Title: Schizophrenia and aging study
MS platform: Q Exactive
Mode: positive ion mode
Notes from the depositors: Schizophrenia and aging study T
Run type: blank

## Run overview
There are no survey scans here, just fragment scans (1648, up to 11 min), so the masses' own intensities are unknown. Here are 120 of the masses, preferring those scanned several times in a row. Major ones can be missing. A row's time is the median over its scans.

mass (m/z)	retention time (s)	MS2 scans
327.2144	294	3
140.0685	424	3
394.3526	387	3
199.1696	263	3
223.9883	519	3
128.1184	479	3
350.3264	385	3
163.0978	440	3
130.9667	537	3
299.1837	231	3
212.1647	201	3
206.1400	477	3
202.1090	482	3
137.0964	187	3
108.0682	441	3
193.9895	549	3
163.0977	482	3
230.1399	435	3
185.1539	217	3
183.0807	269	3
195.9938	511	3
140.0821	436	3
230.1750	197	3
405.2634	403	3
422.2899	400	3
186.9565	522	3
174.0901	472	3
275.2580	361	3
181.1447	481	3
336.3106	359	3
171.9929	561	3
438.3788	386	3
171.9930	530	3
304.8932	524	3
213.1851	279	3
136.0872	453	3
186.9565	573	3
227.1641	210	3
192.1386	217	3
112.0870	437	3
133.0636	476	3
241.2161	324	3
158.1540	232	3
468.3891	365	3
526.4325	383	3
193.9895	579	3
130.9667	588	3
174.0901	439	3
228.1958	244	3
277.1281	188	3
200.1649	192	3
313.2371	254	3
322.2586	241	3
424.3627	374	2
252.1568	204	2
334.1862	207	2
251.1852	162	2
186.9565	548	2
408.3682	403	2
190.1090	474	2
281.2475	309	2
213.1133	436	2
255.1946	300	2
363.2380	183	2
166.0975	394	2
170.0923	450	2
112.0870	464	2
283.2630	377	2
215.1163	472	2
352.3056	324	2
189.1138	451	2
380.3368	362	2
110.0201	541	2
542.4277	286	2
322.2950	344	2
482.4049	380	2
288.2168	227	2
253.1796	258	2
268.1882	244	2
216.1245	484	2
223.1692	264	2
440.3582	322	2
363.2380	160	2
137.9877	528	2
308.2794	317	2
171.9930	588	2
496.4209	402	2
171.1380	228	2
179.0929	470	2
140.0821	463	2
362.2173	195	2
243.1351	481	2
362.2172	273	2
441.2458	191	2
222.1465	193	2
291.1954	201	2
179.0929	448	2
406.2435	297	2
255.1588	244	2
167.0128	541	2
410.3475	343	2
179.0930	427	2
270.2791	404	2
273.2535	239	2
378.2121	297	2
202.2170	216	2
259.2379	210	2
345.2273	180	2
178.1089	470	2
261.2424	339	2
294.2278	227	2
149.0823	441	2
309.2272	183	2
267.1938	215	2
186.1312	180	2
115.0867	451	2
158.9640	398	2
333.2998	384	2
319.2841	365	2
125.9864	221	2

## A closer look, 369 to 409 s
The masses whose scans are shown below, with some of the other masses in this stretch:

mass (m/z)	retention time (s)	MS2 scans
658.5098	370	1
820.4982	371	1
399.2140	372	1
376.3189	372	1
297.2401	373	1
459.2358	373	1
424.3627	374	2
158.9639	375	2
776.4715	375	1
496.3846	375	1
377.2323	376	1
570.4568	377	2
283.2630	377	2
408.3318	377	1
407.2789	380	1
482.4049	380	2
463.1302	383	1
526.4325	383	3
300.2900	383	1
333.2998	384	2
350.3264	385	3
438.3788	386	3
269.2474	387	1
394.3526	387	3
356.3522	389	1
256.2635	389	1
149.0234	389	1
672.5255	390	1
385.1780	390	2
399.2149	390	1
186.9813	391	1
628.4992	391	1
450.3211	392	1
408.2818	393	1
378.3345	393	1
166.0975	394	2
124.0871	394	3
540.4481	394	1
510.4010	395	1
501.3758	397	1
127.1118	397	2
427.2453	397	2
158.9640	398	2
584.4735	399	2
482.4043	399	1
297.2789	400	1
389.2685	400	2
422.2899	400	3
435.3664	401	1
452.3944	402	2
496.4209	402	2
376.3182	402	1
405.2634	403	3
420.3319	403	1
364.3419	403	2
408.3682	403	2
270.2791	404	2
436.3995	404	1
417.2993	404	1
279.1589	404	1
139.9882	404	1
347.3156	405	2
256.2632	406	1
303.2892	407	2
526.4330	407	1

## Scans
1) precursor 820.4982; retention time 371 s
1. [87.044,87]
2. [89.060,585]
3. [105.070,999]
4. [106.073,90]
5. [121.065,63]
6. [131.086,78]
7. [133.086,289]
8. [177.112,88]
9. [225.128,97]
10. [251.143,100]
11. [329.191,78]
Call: Fragments with one fitting formula: 133.086 C6H13O3+, 131.086 C10H11+, 121.065 C8H9O+, 105.070 C8H9+, 89.060 C4H9O2+, 87.044 C4H7O2+. Possible markers: 133.086 (polyethylene glycol unit), 89.060 (polyethylene glycol unit).

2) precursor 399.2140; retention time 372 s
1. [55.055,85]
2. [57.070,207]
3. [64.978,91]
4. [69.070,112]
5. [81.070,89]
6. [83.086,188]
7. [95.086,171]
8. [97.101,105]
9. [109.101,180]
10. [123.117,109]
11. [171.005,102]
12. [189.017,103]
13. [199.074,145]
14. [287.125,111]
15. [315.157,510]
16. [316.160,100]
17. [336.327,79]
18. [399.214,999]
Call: Fragments with one fitting formula: 123.117 C9H15+, 109.101 C8H13+, 97.101 C7H13+, 95.086 C7H11+, 83.086 C6H11+, 81.070 C6H9+, 69.070 C5H9+, 57.070 C4H9+, 55.055 C4H7+. Ranked ion formulas (unconfirmed): C17H36O8P+ 0.32.

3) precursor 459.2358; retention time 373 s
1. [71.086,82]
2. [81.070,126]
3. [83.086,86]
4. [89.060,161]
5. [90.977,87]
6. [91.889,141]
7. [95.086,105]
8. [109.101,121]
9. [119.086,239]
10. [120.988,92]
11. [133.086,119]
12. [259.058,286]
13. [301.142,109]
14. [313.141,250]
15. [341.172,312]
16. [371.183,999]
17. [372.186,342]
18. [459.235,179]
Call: Fragments with one fitting formula: 133.086 C6H13O3+, 119.086 C9H11+, 109.101 C8H13+, 95.086 C7H11+, 89.060 C4H9O2+, 83.086 C6H11+, 81.070 C6H9+, 71.086 C5H11+. Possible markers: 89.060 (polyethylene glycol unit).

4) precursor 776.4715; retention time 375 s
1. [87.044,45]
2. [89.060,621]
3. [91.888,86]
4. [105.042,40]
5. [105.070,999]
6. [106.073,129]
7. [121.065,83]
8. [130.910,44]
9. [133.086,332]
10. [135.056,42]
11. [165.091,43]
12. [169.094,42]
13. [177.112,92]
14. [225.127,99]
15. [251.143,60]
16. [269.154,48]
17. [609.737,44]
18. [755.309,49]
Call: Fragments with one fitting formula: 133.086 C6H13O3+, 121.065 C8H9O+, 105.070 C8H9+, 89.060 C4H9O2+. Possible markers: 133.086 (polyethylene glycol unit), 89.060 (polyethylene glycol unit).

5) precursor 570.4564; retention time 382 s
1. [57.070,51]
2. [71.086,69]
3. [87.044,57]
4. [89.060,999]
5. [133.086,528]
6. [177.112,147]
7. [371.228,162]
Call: Likely formula C29H60O9 ([M+NH4]+, ion C29H64NO9+). Class: Organooxygen compounds.
Peaks:
  57.070 C4H9+
  71.086 C5H11+
  87.044 C4H7O2+
  89.060 C4H9O2+
  133.086 C6H13O3+
  177.112 C8H17O4+
  371.228 C16H35O9+
Ranked candidates for C29H60O9 [M+NH4]+:
  CCCCCCCCCCCC(C)OCCOCCOCCOCCOCCOCCOCCOCCO, p=0.26
  CCCCCCCCCCCCCOCCOCCOCCOCCOCCOCCOCCOCCO, p=0.14
  CCCCCCCCCCC(CC)OCCOCCOCCOCCOCCOCCOCCOCCO (in silico), p=0.04
  CCCCCCC(CCCCCC)OCCOCCOCCOCCOCCOCCOCCOCCO (in silico), p=0.03
  not listed, p=0.53

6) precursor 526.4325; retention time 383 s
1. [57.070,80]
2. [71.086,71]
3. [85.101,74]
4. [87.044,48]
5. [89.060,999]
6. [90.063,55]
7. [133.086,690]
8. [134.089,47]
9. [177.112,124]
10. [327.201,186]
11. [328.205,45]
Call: Likely formula C27H56O8 ([M+NH4]+, ion C27H60NO8+). Class: Organooxygen compounds.
Peaks:
  57.070 C4H9+
  71.086 C5H11+
  85.101 C6H13+
  87.044 C4H7O2+
  327.201 C14H31O8+
Ranked candidates for C27H56O8 [M+NH4]+:
  CCCCCCCCCCCCCOCCOCCOCCOCCOCCOCCOCCO, p=0.19
  CCCCCCCCCCCC(C)OCCOCCOCCOCCOCCOCCOCCO (in silico), p=0.10
  not listed, p=0.71

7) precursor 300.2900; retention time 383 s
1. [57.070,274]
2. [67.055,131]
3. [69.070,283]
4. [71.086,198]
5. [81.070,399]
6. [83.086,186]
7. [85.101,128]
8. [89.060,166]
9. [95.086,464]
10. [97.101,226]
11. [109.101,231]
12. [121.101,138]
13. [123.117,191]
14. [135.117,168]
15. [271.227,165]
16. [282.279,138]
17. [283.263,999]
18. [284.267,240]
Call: Likely formula C18H34O2 ([M+NH4]+, ion C18H38NO2+).
Peaks:
  57.070 C4H9+
  67.055 C5H7+
  69.070 C5H9+
  71.086 C5H11+
  81.070 C6H9+
  83.086 C6H11+
  85.101 C6H13+
  95.086 C7H11+
  97.101 C7H13+
  109.101 C8H13+
  121.101 C9H13+
  123.117 C9H15+
  135.117 C10H15+
  282.279 C18H36NO+ (loss of H2O)
  283.263 C18H35O2+ (loss of NH3)

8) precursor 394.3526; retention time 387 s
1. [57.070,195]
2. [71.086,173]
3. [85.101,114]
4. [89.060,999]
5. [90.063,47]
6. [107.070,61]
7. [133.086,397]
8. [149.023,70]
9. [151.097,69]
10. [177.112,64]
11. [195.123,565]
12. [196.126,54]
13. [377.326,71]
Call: Likely formula C21H44O5 ([M+NH4]+, ion C21H48NO5+). Class: Organooxygen compounds.
Peaks:
  57.070 C4H9+
  71.086 C5H11+
  85.101 C6H13+
  107.070 C4H11O3+
  151.097 C6H15O4+
  195.123 C8H19O5+
  377.326 C21H45O5+ (loss of NH3)

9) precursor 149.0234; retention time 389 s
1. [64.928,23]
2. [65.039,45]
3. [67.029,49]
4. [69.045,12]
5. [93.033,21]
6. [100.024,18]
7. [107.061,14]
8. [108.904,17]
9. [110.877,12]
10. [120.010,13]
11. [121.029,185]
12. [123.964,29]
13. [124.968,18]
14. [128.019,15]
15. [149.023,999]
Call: The ion is C8H5O3+.
Peaks:
  65.039 C5H5+ (loss of C3O3)
  93.033 C6H5O+ (loss of C2O2)
  121.029 C7H5O2+ (loss of CO)
  149.023 C8H5O3+ (precursor)

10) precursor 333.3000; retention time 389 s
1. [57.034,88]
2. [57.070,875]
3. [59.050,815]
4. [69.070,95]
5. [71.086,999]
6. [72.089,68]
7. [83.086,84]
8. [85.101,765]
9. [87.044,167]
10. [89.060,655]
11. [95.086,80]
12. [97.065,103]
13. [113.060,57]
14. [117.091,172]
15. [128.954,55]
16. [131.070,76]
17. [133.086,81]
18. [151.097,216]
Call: Likely formula C19H40O4 ([M+H]+, ion C19H41O4+).
Peaks:
  57.034 C3H5O+
  57.070 C4H9+
  59.050 C3H7O+
  69.070 C5H9+
  71.086 C5H11+
  83.086 C6H11+
  85.101 C6H13+
  87.044 C4H7O2+
  95.086 C7H11+
  97.065 C6H9O+
  113.060 C6H9O2+
  117.091 C6H13O2+
  131.070 C6H11O3+
  151.097 C6H15O4+

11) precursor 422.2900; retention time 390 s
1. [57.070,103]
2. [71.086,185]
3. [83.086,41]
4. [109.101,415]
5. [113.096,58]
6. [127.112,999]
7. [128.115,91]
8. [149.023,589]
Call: Best ion formula, uncertain: C24H40NO5+.
Peaks:
  57.070 C4H9+
  71.086 C5H11+
  83.086 C6H11+
  109.101 C8H13+
  113.096 C7H13O+
  127.112 C8H15O+
  149.023 C8H5O3+

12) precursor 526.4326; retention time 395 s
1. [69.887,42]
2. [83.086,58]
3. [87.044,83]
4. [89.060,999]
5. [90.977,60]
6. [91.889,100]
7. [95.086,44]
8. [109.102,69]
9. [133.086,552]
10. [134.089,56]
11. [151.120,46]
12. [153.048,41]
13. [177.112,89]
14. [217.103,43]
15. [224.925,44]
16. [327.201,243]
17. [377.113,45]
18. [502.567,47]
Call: Likely formula C27H56O8 ([M+NH4]+, ion C27H60NO8+). Class: Organooxygen compounds.
Peaks:
  83.086 C6H11+
  87.044 C4H7O2+
  95.086 C7H11+
  109.102 C8H13+
  327.201 C14H31O8+
Ranked candidates for C27H56O8 [M+NH4]+:
  CCCCCCCCCCCCCOCCOCCOCCOCCOCCOCCOCCO, p=0.19
  CCCCCCCCCCCC(C)OCCOCCOCCOCCOCCOCCOCCO (in silico), p=0.10
  not listed, p=0.71

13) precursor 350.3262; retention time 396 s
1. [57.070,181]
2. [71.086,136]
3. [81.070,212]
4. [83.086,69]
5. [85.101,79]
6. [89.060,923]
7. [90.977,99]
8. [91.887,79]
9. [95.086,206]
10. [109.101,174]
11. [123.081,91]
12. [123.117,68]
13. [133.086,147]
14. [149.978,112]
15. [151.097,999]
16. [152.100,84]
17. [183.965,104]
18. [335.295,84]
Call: Elutes with scan 10, and together they fit one molecule, C19H40O4, as [M+H]+ there and [M+NH4]+ here. [M+NH4]+ of C19H40O4; a weak lead is 2-[2-(2-tridecoxyethoxy)ethoxy]ethanol, CCCCCCCCCCCCCOCCOCCOCCO or something close to it.
Peaks:
  57.070 C4H9+
  71.086 C5H11+
  81.070 C6H9+
  83.086 C6H11+
  85.101 C6H13+
  95.086 C7H11+
  109.101 C8H13+
  123.081 C8H11O+
  123.117 C9H15+
  151.097 C6H15O4+
Ranked candidates for C19H40O4 [M+NH4]+:
  2-[2-(2-tridecoxyethoxy)ethoxy]ethanol, CCCCCCCCCCCCCOCCOCCOCCO, p=0.38
  2-[2-(2-tridecan-2-yloxyethoxy)ethoxy]ethanol, CCCCCCCCCCCC(C)OCCOCCOCCO, p=0.05
  2-[2-[2-(11-methyldodecoxy)ethoxy]ethoxy]ethanol, CC(C)CCCCCCCCCCOCCOCCOCCO, p=0.04
  not listed, p=0.53

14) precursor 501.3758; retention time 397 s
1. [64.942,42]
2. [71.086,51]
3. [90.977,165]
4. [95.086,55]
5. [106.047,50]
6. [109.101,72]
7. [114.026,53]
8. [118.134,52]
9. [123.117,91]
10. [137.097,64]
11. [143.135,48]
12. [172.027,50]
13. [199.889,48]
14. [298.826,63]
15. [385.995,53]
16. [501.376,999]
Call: Best ion formula, uncertain: C26H54NaO7+. Another ion of the same compound would help confirm this.

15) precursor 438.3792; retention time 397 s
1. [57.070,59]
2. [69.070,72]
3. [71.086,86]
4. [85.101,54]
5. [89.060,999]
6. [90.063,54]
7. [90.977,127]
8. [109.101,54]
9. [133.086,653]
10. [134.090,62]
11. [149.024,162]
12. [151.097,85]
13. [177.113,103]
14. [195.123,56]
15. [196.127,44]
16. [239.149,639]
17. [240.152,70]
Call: Likely formula C23H48O6 ([M+NH4]+, ion C23H52NO6+). Class: Organooxygen compounds.
Peaks:
  57.070 C4H9+
  69.070 C5H9+
  71.086 C5H11+
  85.101 C6H13+
  109.101 C8H13+
  151.097 C6H15O4+
  195.123 C8H19O5+
  239.149 C10H23O6+
Ranked candidates for C23H48O6 [M+NH4]+:
  2-[2-[2-[2-(2-tridecoxyethoxy)ethoxy]ethoxy]ethoxy]ethanol, CCCCCCCCCCCCCOCCOCCOCCOCCOCCO, p=0.13
  CCCCCCCCCCCC(C)OCCOCCOCCOCCOCCO (in silico), p=0.08
  CCCCCCCC(CCCCC)OCCOCCOCCOCCOCCO, p=0.03
  not listed, p=0.76

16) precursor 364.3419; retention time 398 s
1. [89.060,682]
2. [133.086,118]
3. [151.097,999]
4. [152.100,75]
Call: [M+NH4]+ of C20H42O4; a weak lead is 2-[2-(2-tetradecoxyethoxy)ethoxy]ethanol, CCCCCCCCCCCCCCOCCOCCOCCO or something close to it. Class: Organooxygen compounds.
Peaks:
  151.097 C6H15O4+

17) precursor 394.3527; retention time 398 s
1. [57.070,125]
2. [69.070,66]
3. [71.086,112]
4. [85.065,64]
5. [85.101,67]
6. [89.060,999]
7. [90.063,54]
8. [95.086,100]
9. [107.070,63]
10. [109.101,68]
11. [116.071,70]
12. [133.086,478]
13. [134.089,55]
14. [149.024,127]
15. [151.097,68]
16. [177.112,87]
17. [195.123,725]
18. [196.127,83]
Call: Likely formula C21H44O5 ([M+NH4]+, ion C21H48NO5+). Class: Organooxygen compounds.
Peaks:
  57.070 C4H9+
  69.070 C5H9+
  71.086 C5H11+
  85.065 C5H9O+
  85.101 C6H13+
  95.086 C7H11+
  107.070 C4H11O3+
  109.101 C8H13+
  151.097 C6H15O4+
  195.123 C8H19O5+
Ranked candidates for C21H44O5 [M+NH4]+:
  2-[2-[2-(2-tridecoxyethoxy)ethoxy]ethoxy]ethanol, CCCCCCCCCCCCCOCCOCCOCCOCCO, p=0.13
  2-[2-[2-(2-tridecan-7-yloxyethoxy)ethoxy]ethoxy]ethanol, CCCCCCC(CCCCCC)OCCOCCOCCOCCO, p=0.06
  CCCCCCCCCCCC(C)OCCOCCOCCOCCO (in silico), p=0.04
  not listed, p=0.77

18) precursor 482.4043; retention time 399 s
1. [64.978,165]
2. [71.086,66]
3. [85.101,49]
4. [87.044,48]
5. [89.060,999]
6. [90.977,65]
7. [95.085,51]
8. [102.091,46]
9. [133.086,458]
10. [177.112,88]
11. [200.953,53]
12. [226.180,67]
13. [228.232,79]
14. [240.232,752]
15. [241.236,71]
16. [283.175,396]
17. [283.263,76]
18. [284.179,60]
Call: The ion is C25H56NO7+. Class: Organooxygen compounds. A better scan would help confirm this.
Peaks:
  71.086 C5H11+
  85.101 C6H13+
  87.044 C4H7O2+
  95.085 C7H11+
  226.180 C13H24NO2+
  228.232 C14H30NO+
  240.232 C15H30NO+
  283.175 C12H27O7+

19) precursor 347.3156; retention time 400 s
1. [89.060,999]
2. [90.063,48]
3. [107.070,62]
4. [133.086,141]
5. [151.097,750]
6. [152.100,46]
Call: Elutes with scan 16, and the two masses fit one molecule, C20H42O4, as [M+NH4]+ there and [M+H]+ here. [M+H]+ of C20H42O4; probably 2-[2-(2-tetradecoxyethoxy)ethoxy]ethanol, CCCCCCCCCCCCCCOCCOCCOCCO or a near isomer. Class: Organooxygen compounds.
Peaks:
  107.070 C4H11O3+
  151.097 C6H15O4+

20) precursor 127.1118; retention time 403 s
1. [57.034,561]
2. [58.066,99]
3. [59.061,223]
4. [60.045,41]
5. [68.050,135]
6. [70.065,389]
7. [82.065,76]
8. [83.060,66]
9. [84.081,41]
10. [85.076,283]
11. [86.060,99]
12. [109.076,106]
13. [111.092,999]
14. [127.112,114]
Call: Fragments with one fitting formula: 111.092 C6H11N2+, 85.076 C4H9N2+, 83.060 C4H7N2+, 82.065 C5H8N+, 70.065 C4H8N+, 68.050 C4H6N+, 59.061 C2H7N2+, 58.066 C3H8N+, 57.034 C3H5O+. Possible markers: 70.065 (proline immonium).

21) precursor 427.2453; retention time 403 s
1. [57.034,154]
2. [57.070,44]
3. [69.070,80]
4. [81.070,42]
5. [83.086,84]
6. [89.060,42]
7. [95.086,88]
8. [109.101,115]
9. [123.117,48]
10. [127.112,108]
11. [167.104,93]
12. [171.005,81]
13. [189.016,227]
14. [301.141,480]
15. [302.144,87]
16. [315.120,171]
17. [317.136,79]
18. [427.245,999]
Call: Best ion formula, uncertain: C24H36NaO5+.
Peaks:
  57.034 C3H5O+
  57.070 C4H9+
  69.070 C5H9+
  81.070 C6H9+
  83.086 C6H11+
  95.086 C7H11+
  109.101 C8H13+
  123.117 C9H15+
  127.112 C8H15O+
  167.104 C8H16NaO2+
  189.016 C8H6NaO4+
  301.141 C16H22NaO4+
  315.120 C16H20NaO5+
  317.136 C16H22NaO5+
  427.245 C24H36NaO5+ (precursor)

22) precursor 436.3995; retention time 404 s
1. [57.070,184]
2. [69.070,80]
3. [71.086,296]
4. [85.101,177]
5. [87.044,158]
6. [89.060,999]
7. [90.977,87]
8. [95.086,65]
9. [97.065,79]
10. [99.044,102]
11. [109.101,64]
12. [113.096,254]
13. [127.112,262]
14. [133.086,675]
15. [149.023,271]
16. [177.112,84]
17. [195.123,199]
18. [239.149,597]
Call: Likely formula C24H50O5 ([M+NH4]+, ion C24H54NO5+).
Peaks:
  57.070 C4H9+
  69.070 C5H9+
  71.086 C5H11+
  85.101 C6H13+
  87.044 C4H7O2+
  95.086 C7H11+
  97.065 C6H9O+
  99.044 C5H7O2+
  109.101 C8H13+
  113.096 C7H13O+
  127.112 C8H15O+
  195.123 C8H19O5+
Ranked candidates for C24H50O5 [M+NH4]+:
  2-[2-[2-(2-hexadecoxyethoxy)ethoxy]ethoxy]ethanol, CCCCCCCCCCCCCCCCOCCOCCOCCOCCO, p=0.38
  not listed, p=0.62

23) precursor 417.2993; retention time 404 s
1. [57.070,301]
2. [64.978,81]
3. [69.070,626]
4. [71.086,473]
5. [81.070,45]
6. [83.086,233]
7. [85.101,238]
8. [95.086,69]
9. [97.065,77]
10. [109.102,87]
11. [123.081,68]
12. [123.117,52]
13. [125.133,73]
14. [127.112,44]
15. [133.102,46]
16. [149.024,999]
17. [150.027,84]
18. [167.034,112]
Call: Best ion formula, uncertain: C26H41O4+.
Peaks:
  57.070 C4H9+
  69.070 C5H9+
  71.086 C5H11+
  81.070 C6H9+
  83.086 C6H11+
  85.101 C6H13+
  95.086 C7H11+
  97.065 C6H9O+
  109.102 C8H13+
  123.081 C8H11O+
  123.117 C9H15+
  125.133 C9H17+
  127.112 C8H15O+
  133.102 C10H13+
  149.024 C8H5O3+
  167.034 C8H7O4+

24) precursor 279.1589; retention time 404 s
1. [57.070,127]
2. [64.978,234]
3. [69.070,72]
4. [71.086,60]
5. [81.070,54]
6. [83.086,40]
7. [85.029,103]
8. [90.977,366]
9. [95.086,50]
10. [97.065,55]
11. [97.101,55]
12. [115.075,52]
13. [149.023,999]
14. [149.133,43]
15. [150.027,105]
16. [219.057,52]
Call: Likely formula C16H22O4 ([M+H]+, ion C16H23O4+). Class: Benzene and substituted derivatives.
Peaks:
  57.070 C4H9+
  69.070 C5H9+
  71.086 C5H11+
  81.070 C6H9+
  83.086 C6H11+
  85.029 C4H5O2+
  95.086 C7H11+
  97.065 C6H9O+
  97.101 C7H13+
  115.075 C6H11O2+
  149.023 C8H5O3+
  149.133 C11H17+

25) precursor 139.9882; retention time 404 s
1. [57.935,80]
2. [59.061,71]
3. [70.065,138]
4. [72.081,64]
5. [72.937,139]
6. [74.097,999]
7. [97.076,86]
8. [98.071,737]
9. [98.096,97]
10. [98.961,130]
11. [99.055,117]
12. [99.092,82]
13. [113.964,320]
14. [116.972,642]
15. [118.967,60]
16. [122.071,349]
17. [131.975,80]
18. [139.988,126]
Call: Likely inorganic or metal-containing ion. A better scan would help confirm this.

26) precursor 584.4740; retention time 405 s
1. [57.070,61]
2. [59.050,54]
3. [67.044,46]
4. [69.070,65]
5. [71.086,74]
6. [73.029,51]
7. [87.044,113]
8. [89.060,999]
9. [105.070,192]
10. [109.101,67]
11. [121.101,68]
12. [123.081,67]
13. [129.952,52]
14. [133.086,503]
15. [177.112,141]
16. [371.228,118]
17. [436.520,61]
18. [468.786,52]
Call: [M+NH4]+ of C30H62O9; a weak lead is CCCCCCCCCCCCCCOCCOCCOCCOCCOCCOCCOCCOCCO or something close to it. Class: Organooxygen compounds.
Peaks:
  57.070 C4H9+
  59.050 C3H7O+
  69.070 C5H9+
  71.086 C5H11+
  73.029 C3H5O2+
  87.044 C4H7O2+
  89.060 C4H9O2+
  105.070 C8H9+
  109.101 C8H13+
  121.101 C9H13+
  123.081 C8H11O+
  133.086 C6H13O3+
  177.112 C8H17O4+
  371.228 C16H35O9+

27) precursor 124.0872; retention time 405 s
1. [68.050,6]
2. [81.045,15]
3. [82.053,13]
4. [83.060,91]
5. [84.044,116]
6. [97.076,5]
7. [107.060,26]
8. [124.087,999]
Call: The ion is C6H10N3+.
Peaks:
  68.050 C4H6N+ (loss of C2H4N2)
  81.045 C4H5N2+ (loss of C2H5N)
  83.060 C4H7N2+ (loss of C2H3N)
  97.076 C5H9N2+ (loss of HCN)
  107.060 C6H7N2+ (loss of NH3)
  124.087 C6H10N3+ (precursor)

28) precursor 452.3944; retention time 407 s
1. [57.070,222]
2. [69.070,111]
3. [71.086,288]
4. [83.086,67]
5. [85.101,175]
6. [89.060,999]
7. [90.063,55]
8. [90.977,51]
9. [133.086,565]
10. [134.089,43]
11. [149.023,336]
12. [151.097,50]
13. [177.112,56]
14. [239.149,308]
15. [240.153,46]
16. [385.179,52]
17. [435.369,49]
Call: [M+NH4]+ of C24H50O6; a weak lead is CCCCCCCCCCCCCCOCCOCCOCCOCCOCCO or something close to it. Class: Organooxygen compounds.
Peaks:
  57.070 C4H9+
  69.070 C5H9+
  71.086 C5H11+
  83.086 C6H11+
  85.101 C6H13+
  151.097 C6H15O4+
  239.149 C10H23O6+
  435.369 C24H51O6+ (loss of NH3)
Ranked candidates for C24H50O6 [M+NH4]+:
  CCCCCCCCCCCCCCOCCOCCOCCOCCOCCO, p=0.32
  not listed, p=0.68

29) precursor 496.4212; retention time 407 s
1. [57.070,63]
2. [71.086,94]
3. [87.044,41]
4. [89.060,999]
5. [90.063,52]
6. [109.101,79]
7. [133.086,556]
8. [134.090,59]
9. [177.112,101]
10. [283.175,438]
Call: Likely formula C26H54O7 ([M+NH4]+, ion C26H58NO7+).
Peaks:
  57.070 C4H9+
  71.086 C5H11+
  87.044 C4H7O2+
  109.101 C8H13+
  283.175 C12H27O7+

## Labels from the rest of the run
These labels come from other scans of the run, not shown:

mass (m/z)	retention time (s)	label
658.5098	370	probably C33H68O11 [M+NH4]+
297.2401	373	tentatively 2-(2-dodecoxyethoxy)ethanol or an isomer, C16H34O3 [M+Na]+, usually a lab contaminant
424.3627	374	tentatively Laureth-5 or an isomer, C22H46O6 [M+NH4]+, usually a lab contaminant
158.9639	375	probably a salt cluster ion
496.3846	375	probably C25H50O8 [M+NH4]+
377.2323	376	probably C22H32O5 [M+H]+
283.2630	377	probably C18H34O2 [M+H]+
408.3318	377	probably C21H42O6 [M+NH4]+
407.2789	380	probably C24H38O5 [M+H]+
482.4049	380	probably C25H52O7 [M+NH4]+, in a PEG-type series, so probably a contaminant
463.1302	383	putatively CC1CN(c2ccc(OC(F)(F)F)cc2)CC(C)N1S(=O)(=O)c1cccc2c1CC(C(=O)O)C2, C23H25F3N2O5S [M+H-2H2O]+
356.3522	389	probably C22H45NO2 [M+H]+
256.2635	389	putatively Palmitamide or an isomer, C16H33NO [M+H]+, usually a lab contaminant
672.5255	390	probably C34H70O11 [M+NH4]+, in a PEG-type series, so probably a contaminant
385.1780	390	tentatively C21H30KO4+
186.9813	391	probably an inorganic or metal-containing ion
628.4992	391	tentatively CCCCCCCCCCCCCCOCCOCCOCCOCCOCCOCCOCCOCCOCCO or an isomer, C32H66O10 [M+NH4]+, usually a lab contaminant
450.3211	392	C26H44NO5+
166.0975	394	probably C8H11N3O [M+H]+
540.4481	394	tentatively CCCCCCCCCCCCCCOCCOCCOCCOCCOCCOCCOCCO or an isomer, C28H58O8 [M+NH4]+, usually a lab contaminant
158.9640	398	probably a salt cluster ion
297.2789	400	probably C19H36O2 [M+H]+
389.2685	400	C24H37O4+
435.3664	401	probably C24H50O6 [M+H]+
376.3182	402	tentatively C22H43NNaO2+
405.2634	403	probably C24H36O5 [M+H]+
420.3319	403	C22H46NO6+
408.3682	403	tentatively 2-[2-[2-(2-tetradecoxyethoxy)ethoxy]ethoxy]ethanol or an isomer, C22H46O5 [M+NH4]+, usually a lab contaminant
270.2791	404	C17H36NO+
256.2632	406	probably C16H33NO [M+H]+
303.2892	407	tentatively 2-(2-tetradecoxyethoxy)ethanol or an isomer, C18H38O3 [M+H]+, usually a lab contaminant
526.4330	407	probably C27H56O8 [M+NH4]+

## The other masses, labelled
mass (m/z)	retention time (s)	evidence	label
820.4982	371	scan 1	unlabelled
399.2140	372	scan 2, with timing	probably [M+Na]+ of the molecule that gives 377.2323 (C22H32O5)
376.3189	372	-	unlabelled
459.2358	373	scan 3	unlabelled
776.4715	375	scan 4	unlabelled
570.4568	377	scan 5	probably C29H60O9 [M+NH4]+, in a PEG-type series, so probably a contaminant
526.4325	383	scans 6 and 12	probably C27H56O8 [M+NH4]+, in a PEG-type series, so probably a contaminant
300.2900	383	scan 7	probably C18H34O2 [M+NH4]+
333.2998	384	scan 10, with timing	probably [M+H]+ of the molecule that gives 350.3264 (tentatively 2-[2-(2-tridecoxyethoxy)ethoxy]ethanol or an isomer), usually a lab contaminant
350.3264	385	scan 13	tentatively 2-[2-(2-tridecoxyethoxy)ethoxy]ethanol or an isomer, C19H40O4 [M+NH4]+, usually a lab contaminant
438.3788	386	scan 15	probably C23H48O6 [M+NH4]+, in a PEG-type series, so probably a contaminant
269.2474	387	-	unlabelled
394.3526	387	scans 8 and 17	probably C21H44O5 [M+NH4]+, in a PEG-type series, so probably a contaminant
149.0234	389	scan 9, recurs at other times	C8H5O3+ (perhaps background, or a peak's tail)
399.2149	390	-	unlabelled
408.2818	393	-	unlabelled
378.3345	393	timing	probably [M+Na]+ of the molecule that gives 356.3522 (C22H45NO2)
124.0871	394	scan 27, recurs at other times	C6H10N3+ (perhaps background, or a peak's tail)
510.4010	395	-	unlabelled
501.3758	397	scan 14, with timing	probably [M+Na]+ of the molecule that gives 496.4209 (C26H54O7), in a PEG-type series, so probably a contaminant
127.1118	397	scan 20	unlabelled
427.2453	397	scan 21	tentatively C24H36NaO5+
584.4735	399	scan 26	tentatively CCCCCCCCCCCCCCOCCOCCOCCOCCOCCOCCOCCOCCO or an isomer, C30H62O9 [M+NH4]+, usually a lab contaminant
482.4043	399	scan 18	probably C25H56NO7+, in a PEG-type series, so probably a contaminant
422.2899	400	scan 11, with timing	probably [M+NH4]+ of the molecule that gives 405.2634 (C24H36O5)
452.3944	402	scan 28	tentatively CCCCCCCCCCCCCCOCCOCCOCCOCCOCCO or an isomer, C24H50O6 [M+NH4]+, usually a lab contaminant
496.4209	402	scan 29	probably C26H54O7 [M+NH4]+, in a PEG-type series, so probably a contaminant
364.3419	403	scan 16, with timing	probably [M+NH4]+ of the molecule that gives 347.3156 (likely 2-[2-(2-tetradecoxyethoxy)ethoxy]ethanol or an isomer), usually a lab contaminant
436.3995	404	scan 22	probably C24H50O5 [M+NH4]+
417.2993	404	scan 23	tentatively C26H41O4+
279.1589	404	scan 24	probably C16H22O4 [M+H]+
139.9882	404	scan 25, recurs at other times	probably an inorganic or metal-containing ion (perhaps background, or a peak's tail)
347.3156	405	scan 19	likely 2-[2-(2-tetradecoxyethoxy)ethoxy]ethanol or an isomer, C20H42O4 [M+H]+, usually a lab contaminant

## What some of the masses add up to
- At 376 s, 2 masses probably come from one molecule, C22H32O5: 377.2323 [M+H]+ and 399.2140 [M+Na]+.
- At 385 s, 2 masses probably come from one molecule, tentatively 2-[2-(2-tridecoxyethoxy)ethoxy]ethanol or an isomer (C19H40O4), usually a lab contaminant: 350.3264 [M+NH4]+ and 333.2998 [M+H]+.
- At 389 s, 2 masses probably come from one molecule, C22H45NO2: 356.3522 [M+H]+ and 378.3345 [M+Na]+.
- At 402 s, 2 masses probably come from one molecule, C26H54O7, in a PEG-type series, so probably a contaminant: 496.4209 [M+NH4]+ and 501.3758 [M+Na]+.
- At 403 s, 2 masses probably come from one molecule, C24H36O5: 405.2634 [M+H]+ and 422.2899 [M+NH4]+.
- At 405 s, 2 masses probably come from one molecule, likely 2-[2-(2-tetradecoxyethoxy)ethoxy]ethanol or an isomer (C20H42O4), usually a lab contaminant: 347.3156 [M+H]+ and 364.3419 [M+NH4]+.